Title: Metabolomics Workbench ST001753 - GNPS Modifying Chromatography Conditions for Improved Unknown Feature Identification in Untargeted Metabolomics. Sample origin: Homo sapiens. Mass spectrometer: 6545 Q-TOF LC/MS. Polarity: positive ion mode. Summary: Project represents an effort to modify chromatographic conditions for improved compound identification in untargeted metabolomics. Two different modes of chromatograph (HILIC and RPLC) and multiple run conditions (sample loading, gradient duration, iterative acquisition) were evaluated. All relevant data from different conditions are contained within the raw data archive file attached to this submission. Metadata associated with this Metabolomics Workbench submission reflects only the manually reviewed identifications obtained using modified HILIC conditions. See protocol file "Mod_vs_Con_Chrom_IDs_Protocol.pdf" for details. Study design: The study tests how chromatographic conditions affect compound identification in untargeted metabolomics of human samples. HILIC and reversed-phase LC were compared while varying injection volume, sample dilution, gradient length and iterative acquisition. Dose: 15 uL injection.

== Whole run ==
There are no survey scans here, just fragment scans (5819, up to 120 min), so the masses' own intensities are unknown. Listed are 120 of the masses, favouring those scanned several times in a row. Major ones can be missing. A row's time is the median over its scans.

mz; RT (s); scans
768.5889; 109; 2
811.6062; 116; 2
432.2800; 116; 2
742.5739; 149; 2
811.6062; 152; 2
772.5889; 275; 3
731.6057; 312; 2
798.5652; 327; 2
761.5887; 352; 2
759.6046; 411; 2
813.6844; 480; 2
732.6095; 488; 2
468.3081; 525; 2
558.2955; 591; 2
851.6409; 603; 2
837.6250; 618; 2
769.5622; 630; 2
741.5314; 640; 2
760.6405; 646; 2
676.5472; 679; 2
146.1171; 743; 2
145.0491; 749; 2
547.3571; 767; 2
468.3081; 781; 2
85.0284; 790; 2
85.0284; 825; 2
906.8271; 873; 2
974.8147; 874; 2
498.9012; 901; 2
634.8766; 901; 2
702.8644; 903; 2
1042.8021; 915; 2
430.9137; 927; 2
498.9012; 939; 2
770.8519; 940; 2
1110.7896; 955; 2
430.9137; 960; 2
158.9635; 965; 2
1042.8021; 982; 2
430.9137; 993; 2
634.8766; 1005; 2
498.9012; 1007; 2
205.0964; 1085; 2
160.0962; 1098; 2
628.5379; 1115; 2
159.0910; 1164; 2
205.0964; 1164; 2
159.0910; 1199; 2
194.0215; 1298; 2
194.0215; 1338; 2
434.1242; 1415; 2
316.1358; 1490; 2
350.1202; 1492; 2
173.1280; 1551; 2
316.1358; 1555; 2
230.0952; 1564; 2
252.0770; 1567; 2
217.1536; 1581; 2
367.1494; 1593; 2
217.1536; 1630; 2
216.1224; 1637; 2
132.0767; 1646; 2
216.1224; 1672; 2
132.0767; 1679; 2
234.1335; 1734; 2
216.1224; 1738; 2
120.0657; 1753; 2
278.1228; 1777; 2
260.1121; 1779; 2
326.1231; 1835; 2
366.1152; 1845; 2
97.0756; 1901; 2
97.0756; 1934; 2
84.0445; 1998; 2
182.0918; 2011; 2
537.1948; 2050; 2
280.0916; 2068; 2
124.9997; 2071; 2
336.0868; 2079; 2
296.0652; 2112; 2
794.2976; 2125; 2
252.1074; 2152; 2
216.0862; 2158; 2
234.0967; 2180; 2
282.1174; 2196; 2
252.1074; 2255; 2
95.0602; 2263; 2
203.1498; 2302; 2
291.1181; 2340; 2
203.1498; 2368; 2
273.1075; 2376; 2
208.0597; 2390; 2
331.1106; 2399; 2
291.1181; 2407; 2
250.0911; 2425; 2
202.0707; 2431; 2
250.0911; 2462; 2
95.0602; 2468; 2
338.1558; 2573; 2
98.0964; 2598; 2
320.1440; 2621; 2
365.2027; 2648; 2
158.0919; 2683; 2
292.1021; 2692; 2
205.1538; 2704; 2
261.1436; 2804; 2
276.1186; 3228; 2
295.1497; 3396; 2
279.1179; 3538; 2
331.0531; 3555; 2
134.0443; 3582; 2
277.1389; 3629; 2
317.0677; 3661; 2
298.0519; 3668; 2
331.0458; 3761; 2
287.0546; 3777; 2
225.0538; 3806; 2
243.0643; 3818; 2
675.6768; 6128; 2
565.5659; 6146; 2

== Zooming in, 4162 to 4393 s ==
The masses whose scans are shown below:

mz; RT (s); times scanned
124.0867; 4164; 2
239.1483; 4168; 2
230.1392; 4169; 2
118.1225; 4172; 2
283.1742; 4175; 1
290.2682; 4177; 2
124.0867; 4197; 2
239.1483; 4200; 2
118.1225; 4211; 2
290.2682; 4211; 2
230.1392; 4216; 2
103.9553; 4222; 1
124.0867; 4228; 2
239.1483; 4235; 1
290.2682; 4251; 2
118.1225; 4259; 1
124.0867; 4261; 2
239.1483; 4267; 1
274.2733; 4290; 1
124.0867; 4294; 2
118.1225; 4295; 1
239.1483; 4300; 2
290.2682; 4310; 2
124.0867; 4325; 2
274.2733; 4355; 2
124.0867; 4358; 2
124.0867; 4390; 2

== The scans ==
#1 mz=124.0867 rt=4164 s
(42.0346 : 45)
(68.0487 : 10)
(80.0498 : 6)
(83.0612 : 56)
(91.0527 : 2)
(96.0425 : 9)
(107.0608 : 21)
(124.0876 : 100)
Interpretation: Composition C6H10N3+; not identified further.
Fragment ions:
- 42.0346 C2H4N+ (loss of C4H6N2)
- 68.0487 C4H6N+ (loss of C2H4N2)
- 80.0498 C5H6N+ (loss of CH4N2)
- 83.0612 C4H7N2+ (loss of C2H3N)
- 107.0608 C6H7N2+ (loss of NH3)
- 124.0876 precursor

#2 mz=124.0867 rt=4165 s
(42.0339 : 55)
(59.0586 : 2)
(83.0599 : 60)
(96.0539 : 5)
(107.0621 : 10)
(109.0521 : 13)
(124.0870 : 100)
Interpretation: Composition C6H10N3+; not identified further.
Fragment ions:
- 42.0339 C2H4N+ (loss of C4H6N2)
- 83.0599 C4H7N2+ (loss of C2H3N)
- 124.0870 precursor

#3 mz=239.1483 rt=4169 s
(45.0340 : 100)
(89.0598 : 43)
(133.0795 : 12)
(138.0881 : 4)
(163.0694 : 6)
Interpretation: Likely formula C10H22O6 ([M+H]+, ion C10H23O6+). Class: Organooxygen compounds.
Fragment ions:
- 45.0340 C2H5O+
- 89.0598 C4H9O2+

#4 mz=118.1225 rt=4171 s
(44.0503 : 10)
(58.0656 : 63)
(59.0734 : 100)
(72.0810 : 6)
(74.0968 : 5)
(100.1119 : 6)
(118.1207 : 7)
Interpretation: Likely N,N-Diethylethanolamine, CCN(CC)CCO (C6H15NO, [M+H]+). Class: Organonitrogen compounds.
Possible structures for C6H15NO [M+H]+ (probability):
- N,N-Diethylethanolamine, CCN(CC)CCO: 0.79
- none of these: 0.21
Fragment ions:
- 44.0503 C2H6N+ (loss of C4H10O)
- 58.0656 C3H8N+ (loss of C3H8O)
- 72.0810 C4H10N+ (loss of C2H6O)
- 74.0968 C4H12N+ (loss of C2H4O)
- 100.1119 C6H14N+ (loss of H2O)

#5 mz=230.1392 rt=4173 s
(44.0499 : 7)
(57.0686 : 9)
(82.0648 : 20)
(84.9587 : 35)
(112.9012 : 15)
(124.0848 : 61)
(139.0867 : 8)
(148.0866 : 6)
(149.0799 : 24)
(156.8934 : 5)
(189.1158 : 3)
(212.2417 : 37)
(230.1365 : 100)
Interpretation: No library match. No formula scored well. Low-mass fragments fit 82.0648 C5H8N+, 44.0499 C2H6N+.

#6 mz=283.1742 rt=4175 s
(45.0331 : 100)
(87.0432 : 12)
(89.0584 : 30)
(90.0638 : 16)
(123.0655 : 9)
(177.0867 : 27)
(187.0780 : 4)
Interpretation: [M+H]+ of C12H26O7; best candidate, uncertain: Hexaethylene glycol, OCCOCCOCCOCCOCCOCCO. The call may need more than this one scan.
Possible structures for C12H26O7 [M+H]+ (probability):
- Hexaethylene glycol, OCCOCCOCCOCCOCCOCCO: 0.60
- none of these: 0.40
Fragment ions:
- 45.0331 C2H5O+
- 87.0432 C4H7O2+
- 123.0655 C4H11O4+

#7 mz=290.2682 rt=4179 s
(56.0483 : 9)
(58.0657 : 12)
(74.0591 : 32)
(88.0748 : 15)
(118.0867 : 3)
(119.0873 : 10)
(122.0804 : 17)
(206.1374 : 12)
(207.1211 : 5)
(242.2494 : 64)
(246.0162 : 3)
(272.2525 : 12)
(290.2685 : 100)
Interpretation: Tentatively N,N-bis(2-hydroxyethyl)dodecan-1-amine oxide, CCCCCCCCCCCC[N+]([O-])(CCO)CCO or a related isomer (C16H35NO3, [M+H]+). Class: Organonitrogen compounds.
Possible structures for C16H35NO3 [M+H]+ (probability):
- N,N-bis(2-hydroxyethyl)dodecan-1-amine oxide, CCCCCCCCCCCC[N+]([O-])(CCO)CCO: 0.30
- none of these: 0.70
Fragment ions:
- 56.0483 C3H6N+
- 58.0657 C3H8N+
- 74.0591 C3H8NO+
- 88.0748 C4H10NO+
- 118.0867 C5H12NO2+
- 122.0804 C4H12NO3+
- 242.2494 C15H32NO+ (loss of CH4O2)
- 290.2685 precursor

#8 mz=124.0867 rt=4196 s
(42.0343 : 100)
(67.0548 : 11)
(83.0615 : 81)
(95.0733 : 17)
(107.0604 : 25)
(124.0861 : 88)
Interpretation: Composition C6H10N3+; not identified further.
Fragment ions:
- 42.0343 C2H4N+ (loss of C4H6N2)
- 67.0548 C5H7+ (loss of CH3N3)
- 107.0604 C6H7N2+ (loss of NH3)
- 124.0861 precursor

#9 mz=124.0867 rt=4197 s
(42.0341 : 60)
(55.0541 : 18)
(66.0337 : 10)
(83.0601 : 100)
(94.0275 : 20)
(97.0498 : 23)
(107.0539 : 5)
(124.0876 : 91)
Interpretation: Composition C6H10N3+; not identified further.
Fragment ions:
- 42.0341 C2H4N+ (loss of C4H6N2)
- 55.0541 C4H7+ (loss of C2H3N3)
- 66.0337 C4H4N+ (loss of C2H6N2)
- 83.0601 C4H7N2+ (loss of C2H3N)
- 124.0876 precursor

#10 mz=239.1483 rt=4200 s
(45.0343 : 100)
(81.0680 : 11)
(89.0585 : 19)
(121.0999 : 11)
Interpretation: Likely pentaethylene glycol, OCCOCCOCCOCCOCCO (C10H22O6, [M+H]+). Class: Organooxygen compounds.
Possible structures for C10H22O6 [M+H]+ (probability):
- pentaethylene glycol, OCCOCCOCCOCCOCCO: 0.81
- none of these: 0.19
Fragment ions:
- 45.0343 C2H5O+
- 89.0585 C4H9O2+

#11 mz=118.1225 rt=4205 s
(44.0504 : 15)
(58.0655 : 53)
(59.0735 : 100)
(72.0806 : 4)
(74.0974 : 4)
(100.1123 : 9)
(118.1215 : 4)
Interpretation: Likely N,N-Diethylethanolamine, CCN(CC)CCO (C6H15NO, [M+H]+). Class: Organonitrogen compounds.
Possible structures for C6H15NO [M+H]+ (probability):
- N,N-Diethylethanolamine, CCN(CC)CCO: 0.80
- none of these: 0.20
Fragment ions:
- 44.0504 C2H6N+ (loss of C4H10O)
- 58.0655 C3H8N+ (loss of C3H8O)
- 72.0806 C4H10N+ (loss of C2H6O)
- 100.1123 C6H14N+ (loss of H2O)
- 118.1215 precursor

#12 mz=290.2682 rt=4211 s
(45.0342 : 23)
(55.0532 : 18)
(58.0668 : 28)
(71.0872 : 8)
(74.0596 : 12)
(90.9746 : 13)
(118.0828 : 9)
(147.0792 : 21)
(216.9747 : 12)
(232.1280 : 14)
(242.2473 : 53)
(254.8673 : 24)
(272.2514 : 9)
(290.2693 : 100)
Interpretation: Likely formula C16H35NO3 ([M+H]+, ion C16H36NO3+).

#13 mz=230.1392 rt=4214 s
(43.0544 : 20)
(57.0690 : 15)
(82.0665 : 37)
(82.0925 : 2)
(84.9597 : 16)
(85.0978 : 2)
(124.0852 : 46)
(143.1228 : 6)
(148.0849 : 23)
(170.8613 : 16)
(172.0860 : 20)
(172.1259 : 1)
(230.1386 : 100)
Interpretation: Composition C12H16N5+; not identified further. This scan alone may not settle the call.

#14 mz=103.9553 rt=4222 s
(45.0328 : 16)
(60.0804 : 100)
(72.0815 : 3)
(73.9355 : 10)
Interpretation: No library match. No formula scored well.

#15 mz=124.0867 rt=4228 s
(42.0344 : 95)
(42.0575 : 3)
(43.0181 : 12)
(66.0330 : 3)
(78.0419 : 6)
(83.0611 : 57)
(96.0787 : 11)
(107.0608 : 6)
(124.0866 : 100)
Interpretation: Composition C6H10N3+; not identified further.
Fragment ions:
- 42.0344 C2H4N+ (loss of C4H6N2)
- 83.0611 C4H7N2+ (loss of C2H3N)
- 107.0608 C6H7N2+ (loss of NH3)
- 124.0866 precursor

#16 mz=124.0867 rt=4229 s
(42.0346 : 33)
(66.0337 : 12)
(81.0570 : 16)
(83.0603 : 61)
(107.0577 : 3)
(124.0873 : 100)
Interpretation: Composition C6H10N3+; not identified further.
Fragment ions:
- 42.0346 C2H4N+ (loss of C4H6N2)
- 66.0337 C4H4N+ (loss of C2H6N2)
- 83.0603 C4H7N2+ (loss of C2H3N)
- 124.0873 precursor

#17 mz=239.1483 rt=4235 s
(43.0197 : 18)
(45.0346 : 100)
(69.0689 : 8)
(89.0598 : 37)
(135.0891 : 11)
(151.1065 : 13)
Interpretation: [M+H]+ of C10H22O6; best candidate, uncertain: pentaethylene glycol, OCCOCCOCCOCCOCCO.
Possible structures for C10H22O6 [M+H]+ (probability):
- pentaethylene glycol, OCCOCCOCCOCCOCCO: 0.51
- none of these: 0.49
Fragment ions:
- 45.0346 C2H5O+
- 69.0689 C5H9+
- 89.0598 C4H9O2+

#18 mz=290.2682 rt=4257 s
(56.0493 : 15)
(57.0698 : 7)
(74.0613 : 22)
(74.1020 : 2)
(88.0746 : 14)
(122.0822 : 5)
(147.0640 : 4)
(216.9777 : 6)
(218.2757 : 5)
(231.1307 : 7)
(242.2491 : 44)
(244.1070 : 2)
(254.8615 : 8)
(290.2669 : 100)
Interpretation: Tentatively N,N-bis(2-hydroxyethyl)dodecan-1-amine oxide, CCCCCCCCCCCC[N+]([O-])(CCO)CCO or a related isomer (C16H35NO3, [M+H]+). Class: Organonitrogen compounds. This scan alone may not settle the call.
Fragment ions:
- 56.0493 C3H6N+
- 57.0698 C4H9+
- 88.0746 C4H10NO+
- 242.2491 C15H32NO+ (loss of CH4O2)
- 290.2669 precursor

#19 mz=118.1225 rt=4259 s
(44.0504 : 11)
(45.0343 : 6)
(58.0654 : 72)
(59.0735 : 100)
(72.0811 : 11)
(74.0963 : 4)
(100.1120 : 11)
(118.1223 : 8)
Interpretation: Likely N,N-Diethylethanolamine, CCN(CC)CCO (C6H15NO, [M+H]+). Class: Organonitrogen compounds.
Possible structures for C6H15NO [M+H]+ (probability):
- N,N-Diethylethanolamine, CCN(CC)CCO: 0.80
- none of these: 0.20
Fragment ions:
- 44.0504 C2H6N+ (loss of C4H10O)
- 45.0343 C2H5O+ (loss of C4H11N)
- 58.0654 C3H8N+ (loss of C3H8O)
- 72.0811 C4H10N+ (loss of C2H6O)
- 100.1120 C6H14N+ (loss of H2O)
- 118.1223 precursor

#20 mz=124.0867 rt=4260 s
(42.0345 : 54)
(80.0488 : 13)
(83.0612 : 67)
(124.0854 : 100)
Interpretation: Composition C6H10N3+; not identified further.
Fragment ions:
- 42.0345 C2H4N+ (loss of C4H6N2)
- 80.0488 C5H6N+ (loss of CH4N2)
- 83.0612 C4H7N2+ (loss of C2H3N)
- 124.0854 precursor

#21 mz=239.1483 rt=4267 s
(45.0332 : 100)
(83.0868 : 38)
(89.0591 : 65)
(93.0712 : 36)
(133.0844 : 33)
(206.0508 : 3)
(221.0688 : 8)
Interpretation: Likely formula C10H22O6 ([M+H]+, ion C10H23O6+). This scan alone may not settle the call.
Possible structures for C10H22O6 [M+H]+ (probability):
- pentaethylene glycol, OCCOCCOCCOCCOCCO: 0.46
- none of these: 0.54
Fragment ions:
- 45.0332 C2H5O+
- 89.0591 C4H9O2+

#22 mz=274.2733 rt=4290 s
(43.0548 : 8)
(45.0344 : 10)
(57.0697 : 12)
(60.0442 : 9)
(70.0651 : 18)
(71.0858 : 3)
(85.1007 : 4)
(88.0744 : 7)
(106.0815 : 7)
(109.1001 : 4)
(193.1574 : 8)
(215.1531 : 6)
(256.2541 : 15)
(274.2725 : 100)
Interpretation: Likely formula C16H35NO2 ([M+H]+, ion C16H36NO2+). Class: Fatty Acyls.
Possible structures (probability):
- Lauryldiethanolamine, CCCCCCCCCCCCN(CCO)CCO as [M+H]+: 0.39
- Palmitic acid, CCCCCCCCCCCCCCCC(=O)O as [M+NH4]+: 0.06
- none of these: 0.55
Fragment ions:
- 43.0548 C3H7+
- 45.0344 C2H5O+
- 57.0697 C4H9+
- 60.0442 C2H6NO+
- 70.0651 C4H8N+
- 71.0858 C5H11+
- 85.1007 C6H13+
- 109.1001 C8H13+
- 274.2725 precursor

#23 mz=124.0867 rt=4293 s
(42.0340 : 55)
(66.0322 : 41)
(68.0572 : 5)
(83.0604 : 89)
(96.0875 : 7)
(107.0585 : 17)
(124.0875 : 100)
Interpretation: Composition C6H10N3+; not identified further.
Fragment ions:
- 42.0340 C2H4N+ (loss of C4H6N2)
- 83.0604 C4H7N2+ (loss of C2H3N)
- 124.0875 precursor

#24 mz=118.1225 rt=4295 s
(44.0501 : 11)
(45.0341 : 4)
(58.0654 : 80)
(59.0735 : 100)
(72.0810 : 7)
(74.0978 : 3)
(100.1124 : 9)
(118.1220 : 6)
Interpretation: Likely N,N-Diethylethanolamine, CCN(CC)CCO (C6H15NO, [M+H]+). Class: Organonitrogen compounds.
Possible structures for C6H15NO [M+H]+ (probability):
- N,N-Diethylethanolamine, CCN(CC)CCO: 0.85
- none of these: 0.15
Fragment ions:
- 44.0501 C2H6N+ (loss of C4H10O)
- 45.0341 C2H5O+ (loss of C4H11N)
- 58.0654 C3H8N+ (loss of C3H8O)
- 72.0810 C4H10N+ (loss of C2H6O)
- 100.1124 C6H14N+ (loss of H2O)
- 118.1220 precursor

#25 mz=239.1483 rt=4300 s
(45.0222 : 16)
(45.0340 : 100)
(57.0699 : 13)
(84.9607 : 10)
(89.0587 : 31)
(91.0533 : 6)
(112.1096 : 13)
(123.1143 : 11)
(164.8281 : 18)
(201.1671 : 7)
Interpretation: [M+H]+ of C10H22O6; best candidate, uncertain: pentaethylene glycol, OCCOCCOCCOCCOCCO.
Possible structures for C10H22O6 [M+H]+ (probability):
- pentaethylene glycol, OCCOCCOCCOCCOCCO: 0.57
- none of these: 0.43
Fragment ions:
- 45.0340 C2H5O+
- 57.0699 C4H9+
- 89.0587 C4H9O2+
- 91.0533 C7H7+

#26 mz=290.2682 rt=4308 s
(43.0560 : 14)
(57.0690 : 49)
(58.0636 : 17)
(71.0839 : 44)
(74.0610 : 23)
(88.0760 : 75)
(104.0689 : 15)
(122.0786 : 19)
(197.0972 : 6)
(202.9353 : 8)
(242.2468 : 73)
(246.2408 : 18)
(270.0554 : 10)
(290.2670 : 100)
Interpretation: Composition C16H36NO3+; not identified further. Class: Organonitrogen compounds.
Possible structures for C16H35NO3 [M+H]+ (probability):
- N,N-bis(2-hydroxyethyl)dodecan-1-amine oxide, CCCCCCCCCCCC[N+]([O-])(CCO)CCO: 0.52
- none of these: 0.48
Fragment ions:
- 57.0690 C4H9+
- 74.0610 C3H8NO+
- 88.0760 C4H10NO+
- 242.2468 C15H32NO+ (loss of CH4O2)
- 246.2408 C14H32NO2+ (loss of C2H4O)
- 290.2670 precursor

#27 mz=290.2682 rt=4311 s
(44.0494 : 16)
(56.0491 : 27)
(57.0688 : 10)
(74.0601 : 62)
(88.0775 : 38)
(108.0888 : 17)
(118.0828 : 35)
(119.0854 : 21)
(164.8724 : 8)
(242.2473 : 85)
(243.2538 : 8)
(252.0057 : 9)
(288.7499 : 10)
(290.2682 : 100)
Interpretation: Composition C16H36NO3+; not identified further. Class: Organonitrogen compounds.
Possible structures for C16H35NO3 [M+H]+ (probability):
- N,N-bis(2-hydroxyethyl)dodecan-1-amine oxide, CCCCCCCCCCCC[N+]([O-])(CCO)CCO: 0.52
- none of these: 0.48
Fragment ions:
- 44.0494 C2H6N+
- 56.0491 C3H6N+
- 57.0688 C4H9+
- 74.0601 C3H8NO+
- 119.0854 C9H11+
- 242.2473 C15H32NO+ (loss of CH4O2)
- 290.2682 precursor

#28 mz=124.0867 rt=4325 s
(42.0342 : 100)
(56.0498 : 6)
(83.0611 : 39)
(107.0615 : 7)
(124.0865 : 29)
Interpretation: Composition C6H10N3+; not identified further.
Fragment ions:
- 42.0342 C2H4N+ (loss of C4H6N2)
- 56.0498 C3H6N+ (loss of C3H4N2)
- 83.0611 C4H7N2+ (loss of C2H3N)
- 124.0865 precursor

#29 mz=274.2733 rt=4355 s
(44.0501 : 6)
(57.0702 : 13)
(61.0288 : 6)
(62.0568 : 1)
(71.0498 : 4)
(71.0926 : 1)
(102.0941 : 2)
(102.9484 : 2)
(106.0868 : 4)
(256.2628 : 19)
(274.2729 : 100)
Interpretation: Composition C16H36NO2+; not identified further.
Fragment ions:
- 44.0501 C2H6N+
- 57.0702 C4H9+
- 61.0288 C2H5O2+
- 71.0498 C4H7O+
- 106.0868 C4H12NO2+
- 256.2628 C16H34NO+ (loss of H2O)
- 274.2729 precursor

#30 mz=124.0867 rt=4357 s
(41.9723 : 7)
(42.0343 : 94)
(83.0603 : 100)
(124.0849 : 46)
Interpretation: Composition C6H10N3+; not identified further. Class: Organonitrogen compounds.
Fragment ions:
- 42.0343 C2H4N+ (loss of C4H6N2)
- 83.0603 C4H7N2+ (loss of C2H3N)

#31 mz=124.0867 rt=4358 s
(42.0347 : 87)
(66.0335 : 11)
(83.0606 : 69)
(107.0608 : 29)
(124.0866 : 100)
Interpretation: Composition C6H10N3+; not identified further.
Fragment ions:
- 42.0347 C2H4N+ (loss of C4H6N2)
- 66.0335 C4H4N+ (loss of C2H6N2)
- 83.0606 C4H7N2+ (loss of C2H3N)
- 107.0608 C6H7N2+ (loss of NH3)
- 124.0866 precursor

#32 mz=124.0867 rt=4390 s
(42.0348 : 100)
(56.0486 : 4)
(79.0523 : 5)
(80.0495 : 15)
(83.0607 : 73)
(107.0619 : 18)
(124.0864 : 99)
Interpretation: Composition C6H10N3+; not identified further.
Fragment ions:
- 42.0348 C2H4N+ (loss of C4H6N2)
- 80.0495 C5H6N+ (loss of CH4N2)
- 83.0607 C4H7N2+ (loss of C2H3N)
- 124.0864 precursor

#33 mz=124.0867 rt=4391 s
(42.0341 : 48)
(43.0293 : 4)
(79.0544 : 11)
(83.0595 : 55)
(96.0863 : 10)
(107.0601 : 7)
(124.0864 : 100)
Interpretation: Composition C6H10N3+; not identified further.
Fragment ions:
- 42.0341 C2H4N+ (loss of C4H6N2)
- 83.0595 C4H7N2+ (loss of C2H3N)
- 107.0601 C6H7N2+ (loss of NH3)
- 124.0864 precursor

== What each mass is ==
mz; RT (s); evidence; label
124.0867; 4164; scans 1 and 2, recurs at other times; C6H10N3+ (perhaps background, or a peak's tail)
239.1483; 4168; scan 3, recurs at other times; probably C10H22O6 [M+H]+ (perhaps background, or a peak's tail)
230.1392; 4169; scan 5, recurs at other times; no label (perhaps background, or a peak's tail)
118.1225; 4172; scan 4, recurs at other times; likely N,N-Diethylethanolamine, C6H15NO [M+H]+, usually a lab contaminant (perhaps background, or a peak's tail)
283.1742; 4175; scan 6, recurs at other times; tentatively Hexaethylene glycol, C12H26O7 [M+H]+, usually a lab contaminant (perhaps background, or a peak's tail)
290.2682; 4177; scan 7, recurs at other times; tentatively N,N-bis(2-hydroxyethyl)dodecan-1-amine oxide or an isomer, C16H35NO3 [M+H]+, usually a lab contaminant (perhaps background, or a peak's tail)
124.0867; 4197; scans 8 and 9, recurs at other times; C6H10N3+ (perhaps background, or a peak's tail)
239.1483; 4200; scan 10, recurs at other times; likely pentaethylene glycol, C10H22O6 [M+H]+, usually a lab contaminant (perhaps background, or a peak's tail)
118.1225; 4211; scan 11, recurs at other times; likely N,N-Diethylethanolamine, C6H15NO [M+H]+, usually a lab contaminant (perhaps background, or a peak's tail)
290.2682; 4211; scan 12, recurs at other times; probably C16H35NO3 [M+H]+ (perhaps background, or a peak's tail)
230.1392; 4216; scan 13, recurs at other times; probably C12H16N5+ (perhaps background, or a peak's tail)
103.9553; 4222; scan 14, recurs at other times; no label (perhaps background, or a peak's tail)
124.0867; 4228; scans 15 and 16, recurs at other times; C6H10N3+ (perhaps background, or a peak's tail)
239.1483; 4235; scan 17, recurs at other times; tentatively pentaethylene glycol, C10H22O6 [M+H]+, usually a lab contaminant (perhaps background, or a peak's tail)
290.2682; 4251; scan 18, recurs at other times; tentatively N,N-bis(2-hydroxyethyl)dodecan-1-amine oxide or an isomer, C16H35NO3 [M+H]+, usually a lab contaminant (perhaps background, or a peak's tail)
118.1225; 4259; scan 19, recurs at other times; likely N,N-Diethylethanolamine, C6H15NO [M+H]+, usually a lab contaminant (perhaps background, or a peak's tail)
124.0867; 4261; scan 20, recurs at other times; C6H10N3+ (perhaps background, or a peak's tail)
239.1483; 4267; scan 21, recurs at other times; probably C10H22O6 [M+H]+ (perhaps background, or a peak's tail)
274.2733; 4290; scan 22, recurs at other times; probably C16H35NO2 [M+H]+ (perhaps background, or a peak's tail)
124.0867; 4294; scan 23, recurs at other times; C6H10N3+ (perhaps background, or a peak's tail)
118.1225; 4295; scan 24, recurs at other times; likely N,N-Diethylethanolamine, C6H15NO [M+H]+, usually a lab contaminant (perhaps background, or a peak's tail)
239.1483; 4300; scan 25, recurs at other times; tentatively pentaethylene glycol, C10H22O6 [M+H]+, usually a lab contaminant (perhaps background, or a peak's tail)
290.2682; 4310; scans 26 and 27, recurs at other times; C16H36NO3+ (perhaps background, or a peak's tail)
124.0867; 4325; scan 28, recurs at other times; C6H10N3+ (perhaps background, or a peak's tail)
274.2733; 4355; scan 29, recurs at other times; C16H36NO2+ (perhaps background, or a peak's tail)
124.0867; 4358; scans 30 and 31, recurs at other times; C6H10N3+ (perhaps background, or a peak's tail)
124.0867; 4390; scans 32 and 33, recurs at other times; C6H10N3+ (perhaps background, or a peak's tail)